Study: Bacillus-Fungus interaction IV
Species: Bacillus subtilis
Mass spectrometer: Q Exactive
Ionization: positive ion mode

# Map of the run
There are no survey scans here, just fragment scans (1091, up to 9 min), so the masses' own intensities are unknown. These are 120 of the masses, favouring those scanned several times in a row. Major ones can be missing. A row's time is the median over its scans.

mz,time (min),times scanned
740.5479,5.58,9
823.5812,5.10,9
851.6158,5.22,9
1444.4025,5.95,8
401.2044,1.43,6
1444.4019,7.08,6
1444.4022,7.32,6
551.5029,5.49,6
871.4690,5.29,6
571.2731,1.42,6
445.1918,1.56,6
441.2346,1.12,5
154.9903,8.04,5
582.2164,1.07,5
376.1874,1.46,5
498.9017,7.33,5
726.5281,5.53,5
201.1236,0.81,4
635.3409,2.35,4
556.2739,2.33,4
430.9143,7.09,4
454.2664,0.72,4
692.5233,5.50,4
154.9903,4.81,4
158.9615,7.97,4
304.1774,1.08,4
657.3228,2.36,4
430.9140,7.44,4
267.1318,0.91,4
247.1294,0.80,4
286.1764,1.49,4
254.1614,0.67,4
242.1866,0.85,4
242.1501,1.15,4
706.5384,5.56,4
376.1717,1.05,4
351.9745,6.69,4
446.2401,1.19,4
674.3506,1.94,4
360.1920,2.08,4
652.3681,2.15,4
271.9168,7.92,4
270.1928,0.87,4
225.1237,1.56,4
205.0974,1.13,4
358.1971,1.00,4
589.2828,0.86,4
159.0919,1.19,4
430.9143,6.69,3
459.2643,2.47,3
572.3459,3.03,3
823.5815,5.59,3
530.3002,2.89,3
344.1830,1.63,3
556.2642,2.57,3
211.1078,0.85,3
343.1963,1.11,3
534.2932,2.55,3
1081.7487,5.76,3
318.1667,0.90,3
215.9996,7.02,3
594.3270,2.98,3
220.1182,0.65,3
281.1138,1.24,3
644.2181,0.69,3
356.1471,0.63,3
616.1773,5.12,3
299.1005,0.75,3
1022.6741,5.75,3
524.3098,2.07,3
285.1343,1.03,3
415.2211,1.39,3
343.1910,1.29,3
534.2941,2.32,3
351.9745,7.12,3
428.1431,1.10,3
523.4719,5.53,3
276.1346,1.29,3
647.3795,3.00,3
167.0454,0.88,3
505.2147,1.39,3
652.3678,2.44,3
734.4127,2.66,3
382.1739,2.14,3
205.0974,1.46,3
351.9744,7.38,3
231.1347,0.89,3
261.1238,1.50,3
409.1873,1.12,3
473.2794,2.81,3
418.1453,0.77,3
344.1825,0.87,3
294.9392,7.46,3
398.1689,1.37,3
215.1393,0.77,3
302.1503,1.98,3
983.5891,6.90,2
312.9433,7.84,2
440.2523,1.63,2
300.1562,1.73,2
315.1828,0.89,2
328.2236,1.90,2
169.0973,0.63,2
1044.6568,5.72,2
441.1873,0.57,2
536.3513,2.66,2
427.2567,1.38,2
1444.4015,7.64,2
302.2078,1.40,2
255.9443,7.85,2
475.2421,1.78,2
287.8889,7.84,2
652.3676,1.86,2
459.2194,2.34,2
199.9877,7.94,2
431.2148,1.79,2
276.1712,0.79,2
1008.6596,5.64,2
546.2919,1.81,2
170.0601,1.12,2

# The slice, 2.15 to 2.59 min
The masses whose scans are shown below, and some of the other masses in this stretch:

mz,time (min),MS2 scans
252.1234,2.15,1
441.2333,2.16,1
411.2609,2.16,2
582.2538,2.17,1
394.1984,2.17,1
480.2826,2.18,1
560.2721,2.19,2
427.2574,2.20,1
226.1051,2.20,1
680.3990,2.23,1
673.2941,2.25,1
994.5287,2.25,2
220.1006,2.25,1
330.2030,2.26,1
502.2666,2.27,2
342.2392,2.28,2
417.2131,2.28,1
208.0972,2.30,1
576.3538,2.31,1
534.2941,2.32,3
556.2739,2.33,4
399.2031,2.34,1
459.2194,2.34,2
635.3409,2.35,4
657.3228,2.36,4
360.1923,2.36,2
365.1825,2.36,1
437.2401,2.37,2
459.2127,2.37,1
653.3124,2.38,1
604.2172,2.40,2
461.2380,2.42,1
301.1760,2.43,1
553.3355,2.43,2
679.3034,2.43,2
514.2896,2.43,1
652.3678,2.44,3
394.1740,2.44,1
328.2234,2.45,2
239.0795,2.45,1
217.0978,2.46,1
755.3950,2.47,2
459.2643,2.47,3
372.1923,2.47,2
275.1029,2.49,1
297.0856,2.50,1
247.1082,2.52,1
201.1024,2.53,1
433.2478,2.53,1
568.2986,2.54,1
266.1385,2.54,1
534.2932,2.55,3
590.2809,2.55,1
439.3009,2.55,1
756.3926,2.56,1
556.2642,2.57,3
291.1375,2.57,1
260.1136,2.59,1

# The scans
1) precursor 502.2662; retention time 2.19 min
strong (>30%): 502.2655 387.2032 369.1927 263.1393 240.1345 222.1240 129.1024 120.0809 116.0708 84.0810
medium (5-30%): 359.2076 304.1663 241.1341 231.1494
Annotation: C25H36N5O6+; most likely C25H35N5O6 as [M+H]+. No structure assigned.
Possible structures for C25H35N5O6 [M+H]+ (probability):
NCCCCC(NC(=O)C1CCC(=O)N1)C(=O)NC(Cc1ccccc1)C(=O)N1CCCC1C(=O)O (in silico) 20%
not listed 80%
Peak assignments:
84.0810: C5H10N+
116.0708: C5H10NO2+
120.0809: C8H10N+
129.1024: C6H13N2O+
222.1240: C11H16N3O2+
231.1494: C14H19N2O+
240.1345: C11H18N3O3+
241.1341: C15H17N2O+
263.1393: C14H19N2O3+
304.1663: C16H22N3O3+
359.2076: C19H27N4O3+
369.1927: C20H25N4O3+
387.2032: C20H27N4O4+
502.2655: precursor

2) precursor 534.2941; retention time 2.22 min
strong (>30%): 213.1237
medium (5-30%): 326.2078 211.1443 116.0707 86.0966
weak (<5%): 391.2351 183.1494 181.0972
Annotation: C26H40N5O7+; most likely C26H39N5O7 as [M+H]+. No structure assigned.
Peak assignments:
86.0966: C5H12N+
116.0707: C5H10NO2+
183.1494: C10H19N2O+
211.1443: C11H19N2O2+
213.1237: C10H17N2O3+
326.2078: C16H28N3O4+

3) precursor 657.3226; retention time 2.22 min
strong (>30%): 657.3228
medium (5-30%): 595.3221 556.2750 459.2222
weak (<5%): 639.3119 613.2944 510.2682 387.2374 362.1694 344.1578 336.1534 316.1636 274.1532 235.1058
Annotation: C30H46N6NaO9+; most likely C30H46N6O9 as [M+Na]+. No structure assigned. Class: Polypeptides.
Possible structures for C30H46N6O9 [M+Na]+ (probability):
CC(C)CC(NC(=O)C1CCCN1C(=O)C1CCC(=O)N1)C(=O)N1CCCC1C(=O)N1CCCC1C(=O)NC(C(=O)O)C(C)O (in silico) 13%
CCC(C)C(NC(=O)C1CCCN1C(=O)C1CCC(=O)N1)C(=O)N1CCCC1C(=O)N1CCCC1C(=O)NC(C(=O)O)C(C)O (in silico) 7%
not listed 80%
Peak assignments:
235.1058: C10H16N2NaO3+
274.1532: C13H21N3NaO2+
362.1694: C16H25N3NaO5+
595.3221: C29H44N6NaO6+
613.2944: C28H42N6NaO8+
639.3119: C30H44N6NaO8+
657.3228: precursor

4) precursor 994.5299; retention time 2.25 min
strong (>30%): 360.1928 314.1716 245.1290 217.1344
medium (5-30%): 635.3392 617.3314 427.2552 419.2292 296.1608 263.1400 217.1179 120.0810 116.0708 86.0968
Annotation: Ion formula probably C42H76N9O18+. This ion alone may not settle the call.
Peak assignments:
86.0968: C5H12N+
116.0708: C5H10NO2+
120.0810: C8H10N+
217.1179: C9H17N2O4+
217.1344: C13H17N2O+
245.1290: C14H17N2O2+
263.1400: C14H19N2O3+

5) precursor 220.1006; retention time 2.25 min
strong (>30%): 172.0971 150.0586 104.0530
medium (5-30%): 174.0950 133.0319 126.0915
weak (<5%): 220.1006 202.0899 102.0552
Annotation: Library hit: Met-C4:0; C9H17NO3S; [M+H]+; CCCC(=O)NC(CCSC)C(=O)O.
Peak assignments:
102.0552: C4H8NO2+
104.0530: C4H10NS+
126.0915: C7H12NO+
133.0319: C5H9O2S+ (*C(CCSC)C(=O)O)
150.0586: C5H12NO2S+ (*NC(CCSC)C(=O)O)
172.0971: C8H14NO3+
174.0950: C8H16NOS+
202.0899: C9H16NO2S+
220.1006: precursor

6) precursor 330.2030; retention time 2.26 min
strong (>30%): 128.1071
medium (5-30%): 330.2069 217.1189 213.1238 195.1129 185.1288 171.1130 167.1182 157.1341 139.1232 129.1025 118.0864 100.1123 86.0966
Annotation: C15H28N3O5+; most likely C15H27N3O5 as [M+H]+. No structure assigned. Class: Carboxylic acids and derivatives.
Peak assignments:
86.0966: C5H12N+
100.1123: C6H14N+
118.0864: C5H12NO2+
128.1071: C7H14NO+
129.1025: C6H13N2O+
139.1232: C8H15N2+
157.1341: C8H17N2O+
167.1182: C9H15N2O+
171.1130: C8H15N2O2+
185.1288: C9H17N2O2+
195.1129: C10H15N2O2+
213.1238: C10H17N2O3+
217.1189: C9H17N2O4+

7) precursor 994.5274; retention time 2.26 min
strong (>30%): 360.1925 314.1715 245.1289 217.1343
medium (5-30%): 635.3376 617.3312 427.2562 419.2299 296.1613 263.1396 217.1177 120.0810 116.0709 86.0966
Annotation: Low-mass fragments fit 120.0810 C8H10N+, 116.0709 C5H10NO2+, 86.0966 C5H12N+. No formula scored well. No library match.

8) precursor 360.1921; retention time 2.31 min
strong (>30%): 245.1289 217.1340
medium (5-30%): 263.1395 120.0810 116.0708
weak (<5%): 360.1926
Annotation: Likely Pro-Phe-Pro, O=C(NC(Cc1ccccc1)C(=O)N1CCCC1C(=O)O)C1CCCN1 or a close isomer (C19H25N3O4, [M+H]+). Class: Polypeptides.
Peak assignments:
116.0708: C5H10NO2+
120.0810: C8H10N+
217.1340: C13H17N2O+
245.1289: C14H17N2O2+
263.1395: C14H19N2O3+
360.1926: precursor

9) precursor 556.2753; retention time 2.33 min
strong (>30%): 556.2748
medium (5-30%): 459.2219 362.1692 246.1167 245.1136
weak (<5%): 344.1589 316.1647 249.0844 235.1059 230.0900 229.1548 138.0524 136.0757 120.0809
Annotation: Comes out with scan 2, and together they fit one molecule, C26H39N5O7, as [M+H]+ there and [M+Na]+ here. The ion is then C26H39N5NaO7+.
Peak assignments:
120.0809: C8H10N+
136.0757: C8H10NO+
138.0524: C5H9NNaO2+
229.1548: C11H21N2O3+
230.0900: C10H13N3NaO2+
235.1059: C10H16N2NaO3+
245.1136: C10H17N2O5+
344.1589: C16H23N3NaO4+
556.2748: precursor

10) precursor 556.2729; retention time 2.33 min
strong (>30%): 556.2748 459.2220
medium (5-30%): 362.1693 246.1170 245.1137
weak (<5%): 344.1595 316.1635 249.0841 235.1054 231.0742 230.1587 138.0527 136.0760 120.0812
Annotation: Comes out with scan 2, and the two masses fit one molecule, C26H39N5O7, as [M+H]+ there and [M+Na]+ here. That would make the ion C26H39N5NaO7+.
Peak assignments:
120.0812: C8H10N+
136.0760: C8H10NO+
138.0527: C5H9NNaO2+
230.1587: C7H21N5NaO2+
231.0742: C10H12N2NaO3+
235.1054: C10H16N2NaO3+
245.1137: C10H17N2O5+
246.1170: C6H17N5NaO4+
556.2748: precursor

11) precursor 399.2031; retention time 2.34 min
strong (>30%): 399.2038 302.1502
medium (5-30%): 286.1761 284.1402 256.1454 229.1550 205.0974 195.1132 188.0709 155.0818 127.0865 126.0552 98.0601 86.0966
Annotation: [M+H]+ of C21H26N4O4; a weak lead is O=C(O)C(Cc1c[nH]c2ccccc12)NC(=O)C1CCCN1C(=O)C1CCCN1 or something close to it.
Possible structures for C21H26N4O4 [M+H]+ (probability):
O=C(O)C(Cc1c[nH]c2ccccc12)NC(=O)C1CCCN1C(=O)C1CCCN1 41%
not listed 59%
Peak assignments:
86.0966: C5H12N+
98.0601: C5H8NO+
126.0552: C6H8NO2+
127.0865: C6H11N2O+
155.0818: C7H11N2O2+
188.0709: C11H10NO2+
195.1132: C10H15N2O2+
205.0974: C11H13N2O2+
229.1550: C11H21N2O3+
256.1454: C15H18N3O+
284.1402: C16H18N3O2+
302.1502: C16H20N3O3+
399.2038: precursor

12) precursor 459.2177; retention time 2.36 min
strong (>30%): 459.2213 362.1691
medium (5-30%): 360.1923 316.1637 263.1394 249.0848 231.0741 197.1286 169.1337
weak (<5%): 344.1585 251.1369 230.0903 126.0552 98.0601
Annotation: Low-mass fragments fit 126.0552 C6H8NO2+, 98.0601 C5H8NO+. No formula scored well. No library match.

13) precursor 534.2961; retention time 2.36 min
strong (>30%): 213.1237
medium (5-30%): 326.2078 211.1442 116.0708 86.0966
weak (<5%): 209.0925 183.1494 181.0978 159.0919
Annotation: C26H40N5O7+; most likely C26H39N5O7 as [M+H]+. No structure assigned. A better scan would help confirm this.
Peak assignments:
86.0966: C5H12N+
116.0708: C5H10NO2+
183.1494: C10H19N2O+
211.1442: C11H19N2O2+
213.1237: C10H17N2O3+
326.2078: C16H28N3O4+

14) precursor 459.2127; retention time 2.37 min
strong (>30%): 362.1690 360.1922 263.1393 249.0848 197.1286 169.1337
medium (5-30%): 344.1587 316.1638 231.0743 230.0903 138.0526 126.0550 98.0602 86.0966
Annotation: Low-mass fragments fit 98.0602 C5H8NO+, 86.0966 C5H12N+. No formula scored well. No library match.

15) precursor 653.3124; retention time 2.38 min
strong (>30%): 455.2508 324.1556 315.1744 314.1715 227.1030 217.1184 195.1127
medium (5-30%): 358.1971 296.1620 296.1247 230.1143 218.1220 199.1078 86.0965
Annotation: C29H45N6O11+; most likely C29H44N6O11 as [M+H]+. No structure assigned.
Peak assignments:
86.0965: C5H12N+
195.1127: C10H15N2O2+
199.1078: C9H15N2O3+
217.1184: C9H17N2O4+
227.1030: C10H15N2O4+
230.1143: C9H16N3O4+
296.1247: C13H18N3O5+
314.1715: C14H24N3O5+
315.1744: C23H23O+
324.1556: C15H22N3O5+
358.1971: C16H28N3O6+

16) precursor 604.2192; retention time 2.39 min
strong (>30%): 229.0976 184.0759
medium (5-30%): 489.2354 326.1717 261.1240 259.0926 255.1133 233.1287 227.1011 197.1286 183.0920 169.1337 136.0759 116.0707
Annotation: Low-mass fragments fit 136.0759 C8H10NO+, 116.0707 C5H10NO2+. No formula scored well. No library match.

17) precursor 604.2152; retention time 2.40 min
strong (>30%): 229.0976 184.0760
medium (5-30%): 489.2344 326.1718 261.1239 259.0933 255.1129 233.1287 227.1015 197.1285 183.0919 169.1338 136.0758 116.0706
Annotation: Low-mass fragments fit 169.1338 C9H17N2O+, 116.0706 C5H10NO2+. No formula scored well. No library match.

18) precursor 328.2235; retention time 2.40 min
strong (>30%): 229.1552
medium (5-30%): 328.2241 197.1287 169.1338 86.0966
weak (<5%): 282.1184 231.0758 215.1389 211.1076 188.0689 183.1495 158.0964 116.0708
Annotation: C16H30N3O4+; most likely C16H29N3O4 as [M+H]+. No structure assigned.
Possible structures for C16H29N3O4 [M+H]+ (probability):
CCC(C)C(NC(=O)C1CCCN1C(=O)C(N)C(C)C)C(=O)O 26%
Diprotin B, CC(C)CC(NC(=O)C1CCCN1C(=O)C(N)C(C)C)C(=O)O 24%
not listed 50%
Peak assignments:
86.0966: C5H12N+
169.1338: C9H17N2O+
197.1287: C10H17N2O2+
229.1552: C11H21N2O3+
328.2241: precursor

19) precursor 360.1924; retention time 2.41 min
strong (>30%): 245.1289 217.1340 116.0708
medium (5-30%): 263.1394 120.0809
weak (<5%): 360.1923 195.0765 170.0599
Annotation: Likely Pro-Phe-Pro, O=C(NC(Cc1ccccc1)C(=O)N1CCCC1C(=O)O)C1CCCN1 or a close isomer (C19H25N3O4, [M+H]+). Class: Polypeptides.
Peak assignments:
116.0708: C5H10NO2+
120.0809: C8H10N+
217.1340: C13H17N2O+
245.1289: C14H17N2O2+
263.1394: C14H19N2O3+
360.1923: precursor

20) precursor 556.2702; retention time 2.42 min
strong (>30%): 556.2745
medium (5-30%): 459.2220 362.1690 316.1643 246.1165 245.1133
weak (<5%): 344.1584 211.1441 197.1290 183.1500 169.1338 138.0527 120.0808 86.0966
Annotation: Elutes with scan 2, and the two masses fit one molecule, C26H39N5O7, as [M+H]+ there and [M+Na]+ here. Without that clue: Low-mass fragments fit 169.1338 C9H17N2O+, 120.0808 C8H10N+, 86.0966 C5H12N+. Tentative formulas, best first: C22H42N3O13+ 0.10. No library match.

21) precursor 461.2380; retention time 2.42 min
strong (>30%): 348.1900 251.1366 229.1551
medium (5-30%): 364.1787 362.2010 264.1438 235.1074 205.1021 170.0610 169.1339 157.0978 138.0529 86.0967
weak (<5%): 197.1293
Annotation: Ion formula probably C21H34N4NaO6+. This ion alone may not settle the call.
Peak assignments:
86.0967: C5H12N+
138.0529: C5H9NNaO2+
157.0978: C7H13N2O2+
169.1339: C9H17N2O+
170.0610: C11H8NO+
205.1021: C16H13+
229.1551: C11H21N2O3+
235.1074: C12H15N2O3+
264.1438: C11H22NO6+
348.1900: C16H27N3NaO4+

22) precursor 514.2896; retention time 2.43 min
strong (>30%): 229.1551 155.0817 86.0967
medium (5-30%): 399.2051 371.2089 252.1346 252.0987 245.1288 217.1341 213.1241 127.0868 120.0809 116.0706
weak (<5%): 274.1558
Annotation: C23H40N5O8+; most likely C23H39N5O8 as [M+H]+. No structure assigned. A better scan would help confirm this.
Peak assignments:
86.0967: C5H12N+
116.0706: C5H10NO2+
120.0809: C8H10N+
127.0868: C6H11N2O+
155.0817: C7H11N2O2+
213.1241: C10H17N2O3+
217.1341: C13H17N2O+
229.1551: C11H21N2O3+
245.1288: C14H17N2O2+
252.0987: C11H14N3O4+
252.1346: C12H18N3O3+
274.1558: C15H20N3O2+
371.2089: C20H27N4O3+
399.2051: C21H27N4O4+

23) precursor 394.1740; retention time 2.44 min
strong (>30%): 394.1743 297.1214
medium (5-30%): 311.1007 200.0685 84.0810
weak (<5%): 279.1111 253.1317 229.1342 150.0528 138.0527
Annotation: C20H25N3NaO4+; most likely C20H25N3O4 as [M+Na]+. No structure assigned.
Peak assignments:
84.0810: C5H10N+
138.0527: C5H9NNaO2+
150.0528: C6H9NNaO2+
200.0685: C10H11NNaO2+
279.1111: C15H16N2NaO2+
297.1214: C15H18N2NaO3+
311.1007: C15H16N2NaO4+
394.1743: precursor

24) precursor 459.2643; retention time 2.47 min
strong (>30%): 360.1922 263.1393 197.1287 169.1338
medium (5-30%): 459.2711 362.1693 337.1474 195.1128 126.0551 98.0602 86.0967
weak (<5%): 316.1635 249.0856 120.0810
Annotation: Low-mass fragments fit 169.1338 C9H17N2O+, 126.0551 C6H8NO2+, 98.0602 C5H8NO+, 86.0967 C5H12N+. No formula scored well. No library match.

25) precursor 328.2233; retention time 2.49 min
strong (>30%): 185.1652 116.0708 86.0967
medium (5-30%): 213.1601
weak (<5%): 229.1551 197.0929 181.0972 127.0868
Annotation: C16H30N3O4+; most likely C16H29N3O4 as [M+H]+. No structure assigned. Class: Carboxylic acids and derivatives.
Possible structures for C16H29N3O4 [M+H]+ (probability):
Ile-Val-Pro, CCC(C)C(N)C(=O)NC(C(=O)N1CCCC1C(=O)O)C(C)C 10%
Val-Ile-Pro, CCC(C)C(NC(=O)C(N)C(C)C)C(=O)N1CCCC1C(=O)O 8%
Leu-Val-Pro, CC(C)CC(N)C(=O)NC(C(=O)N1CCCC1C(=O)O)C(C)C 6%
Val-Leu-Pro, CC(C)CC(NC(=O)C(N)C(C)C)C(=O)N1CCCC1C(=O)O 4%
not listed 72%
Peak assignments:
86.0967: C5H12N+
116.0708: C5H10NO2+
185.1652: C10H21N2O+
213.1601: C11H21N2O2+

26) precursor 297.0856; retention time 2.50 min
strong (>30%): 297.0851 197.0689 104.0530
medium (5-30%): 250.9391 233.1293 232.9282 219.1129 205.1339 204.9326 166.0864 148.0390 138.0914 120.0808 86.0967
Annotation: The ion is C14H14N2NaO4+. This ion alone may not settle the call.

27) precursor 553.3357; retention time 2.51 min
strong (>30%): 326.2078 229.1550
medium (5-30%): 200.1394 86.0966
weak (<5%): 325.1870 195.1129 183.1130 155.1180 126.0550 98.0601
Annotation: [M+H]+ of C26H44N6O7; a weak lead is CCC(C)C(NC(=O)C(N)CC(N)=O)C(=O)N1CCCC1C(=O)N1CCCC1C(=O)NC(CC(C)C)C(=O)O or something close to it. Class: Polypeptides.
Peak assignments:
86.0966: C5H12N+
126.0550: C6H8NO2+
200.1394: C9H18N3O2+
229.1550: C11H21N2O3+
326.2078: C16H28N3O4+

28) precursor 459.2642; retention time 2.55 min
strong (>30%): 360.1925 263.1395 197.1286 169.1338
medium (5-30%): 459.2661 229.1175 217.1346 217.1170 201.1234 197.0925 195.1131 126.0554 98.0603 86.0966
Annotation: Low-mass fragments fit 126.0554 C6H8NO2+, 98.0603 C5H8NO+, 86.0966 C5H12N+. No formula scored well. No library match.

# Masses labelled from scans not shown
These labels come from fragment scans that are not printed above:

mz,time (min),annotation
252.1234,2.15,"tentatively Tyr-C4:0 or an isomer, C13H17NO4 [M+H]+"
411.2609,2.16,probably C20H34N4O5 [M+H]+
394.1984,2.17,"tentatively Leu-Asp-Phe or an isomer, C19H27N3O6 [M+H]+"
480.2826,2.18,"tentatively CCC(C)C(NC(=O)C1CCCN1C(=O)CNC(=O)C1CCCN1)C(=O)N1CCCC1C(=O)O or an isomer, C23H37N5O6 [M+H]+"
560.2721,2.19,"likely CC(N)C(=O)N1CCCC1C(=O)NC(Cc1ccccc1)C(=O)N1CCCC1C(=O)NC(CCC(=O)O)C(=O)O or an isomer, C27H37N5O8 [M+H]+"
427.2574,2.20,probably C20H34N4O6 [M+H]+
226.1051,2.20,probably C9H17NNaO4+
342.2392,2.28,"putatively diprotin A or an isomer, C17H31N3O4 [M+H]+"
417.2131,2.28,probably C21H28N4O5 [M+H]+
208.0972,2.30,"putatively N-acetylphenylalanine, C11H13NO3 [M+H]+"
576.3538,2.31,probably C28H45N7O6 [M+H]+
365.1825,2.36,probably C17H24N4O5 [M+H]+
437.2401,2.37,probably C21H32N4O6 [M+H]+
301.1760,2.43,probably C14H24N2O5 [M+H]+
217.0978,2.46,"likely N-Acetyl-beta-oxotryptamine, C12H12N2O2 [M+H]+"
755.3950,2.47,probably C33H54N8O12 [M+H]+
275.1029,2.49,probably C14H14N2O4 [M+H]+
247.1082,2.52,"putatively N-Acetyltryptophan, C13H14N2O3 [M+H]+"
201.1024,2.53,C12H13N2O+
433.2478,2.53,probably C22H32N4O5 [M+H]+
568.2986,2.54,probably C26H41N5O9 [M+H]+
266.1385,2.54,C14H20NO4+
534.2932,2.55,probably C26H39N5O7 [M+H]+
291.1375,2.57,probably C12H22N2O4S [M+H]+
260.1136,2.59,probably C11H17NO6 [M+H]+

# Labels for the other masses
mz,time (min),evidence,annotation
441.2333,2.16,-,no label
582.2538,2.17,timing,probably [M+Na]+ of the molecule that gives 560.2721 (C27H37N5O8)
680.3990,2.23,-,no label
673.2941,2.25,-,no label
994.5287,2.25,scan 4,tentatively C42H76N9O18+
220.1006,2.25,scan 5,"putatively Met-C4:0, C9H17NO3S [M+H]+"
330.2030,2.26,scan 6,probably C15H27N3O5 [M+H]+
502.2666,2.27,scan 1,probably C25H35N5O6 [M+H]+
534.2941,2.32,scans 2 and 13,probably C26H39N5O7 [M+H]+
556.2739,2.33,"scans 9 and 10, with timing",probably [M+Na]+ of the molecule that gives 534.2941 (C26H39N5O7)
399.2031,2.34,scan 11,"tentatively O=C(O)C(Cc1c[nH]c2ccccc12)NC(=O)C1CCCN1C(=O)C1CCCN1 or an isomer, C21H26N4O4 [M+H]+"
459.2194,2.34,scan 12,no label
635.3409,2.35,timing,probably [M+H]+ of the molecule that gives 657.3228 (C30H46N6O9)
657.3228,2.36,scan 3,probably C30H46N6O9 [M+Na]+
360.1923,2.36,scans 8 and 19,"likely Pro-Phe-Pro or an isomer, C19H25N3O4 [M+H]+"
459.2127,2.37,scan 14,no label
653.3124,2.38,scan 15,probably C29H44N6O11 [M+H]+
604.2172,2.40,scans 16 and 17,no label
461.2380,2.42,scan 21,tentatively C21H34N4NaO6+
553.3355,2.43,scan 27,"tentatively CCC(C)C(NC(=O)C(N)CC(N)=O)C(=O)N1CCCC1C(=O)N1CCCC1C(=O)NC(CC(C)C)C(=O)O or an isomer, C26H44N6O7 [M+H]+"
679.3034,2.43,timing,probably [M+2Na-H]+ of the molecule that gives 657.3228 (C30H46N6O9)
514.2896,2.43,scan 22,probably C23H39N5O8 [M+H]+
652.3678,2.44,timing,probably [M+NH4]+ of the molecule that gives 657.3228 (C30H46N6O9)
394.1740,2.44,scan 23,probably C20H25N3O4 [M+Na]+
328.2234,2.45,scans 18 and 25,probably C16H29N3O4 [M+H]+
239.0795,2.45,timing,probably [M+Na]+ of the molecule that gives 217.0978 (likely N-Acetyl-beta-oxotryptamine)
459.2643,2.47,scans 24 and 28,no label
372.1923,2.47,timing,probably [M+H]+ of the molecule that gives 394.1740 (C20H25N3O4)
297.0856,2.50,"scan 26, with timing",probably [M+Na]+ of the molecule that gives 275.1029 (C14H14N2O4)
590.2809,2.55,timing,probably [M+Na]+ of the molecule that gives 568.2986 (C26H41N5O9)
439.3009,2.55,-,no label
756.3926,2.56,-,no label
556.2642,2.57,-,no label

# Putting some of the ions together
- At 2.19 min, 2 masses probably come from one molecule, likely CC(N)C(=O)N1CCCC1C(=O)NC(Cc1ccccc1)C(=O)N1CCCC1C(=O)NC(CCC(=O)O)C(=O)O or an isomer (C27H37N5O8): 560.2721 [M+H]+ and 582.2538 [M+Na]+.
- At 2.32 min, 2 masses probably come from one molecule, C26H39N5O7: 534.2941 [M+H]+ and 556.2739 [M+Na]+.
- At 2.36 min, 4 masses probably come from one molecule, C30H46N6O9: 657.3228 [M+Na]+, 635.3409 [M+H]+, 652.3678 [M+NH4]+ and 679.3034 [M+2Na-H]+.
- At 2.44 min, 2 masses probably come from one molecule, C20H25N3O4: 394.1740 [M+Na]+ and 372.1923 [M+H]+.
- At 2.46 min, 2 masses probably come from one molecule, likely N-Acetyl-beta-oxotryptamine (C12H12N2O2): 217.0978 [M+H]+ and 239.0795 [M+Na]+.
- At 2.49 min, 2 masses probably come from one molecule, C14H14N2O4: 275.1029 [M+H]+ and 297.0856 [M+Na]+.
- At 2.54 min, 2 masses probably come from one molecule, C26H41N5O9: 568.2986 [M+H]+ and 590.2809 [M+Na]+.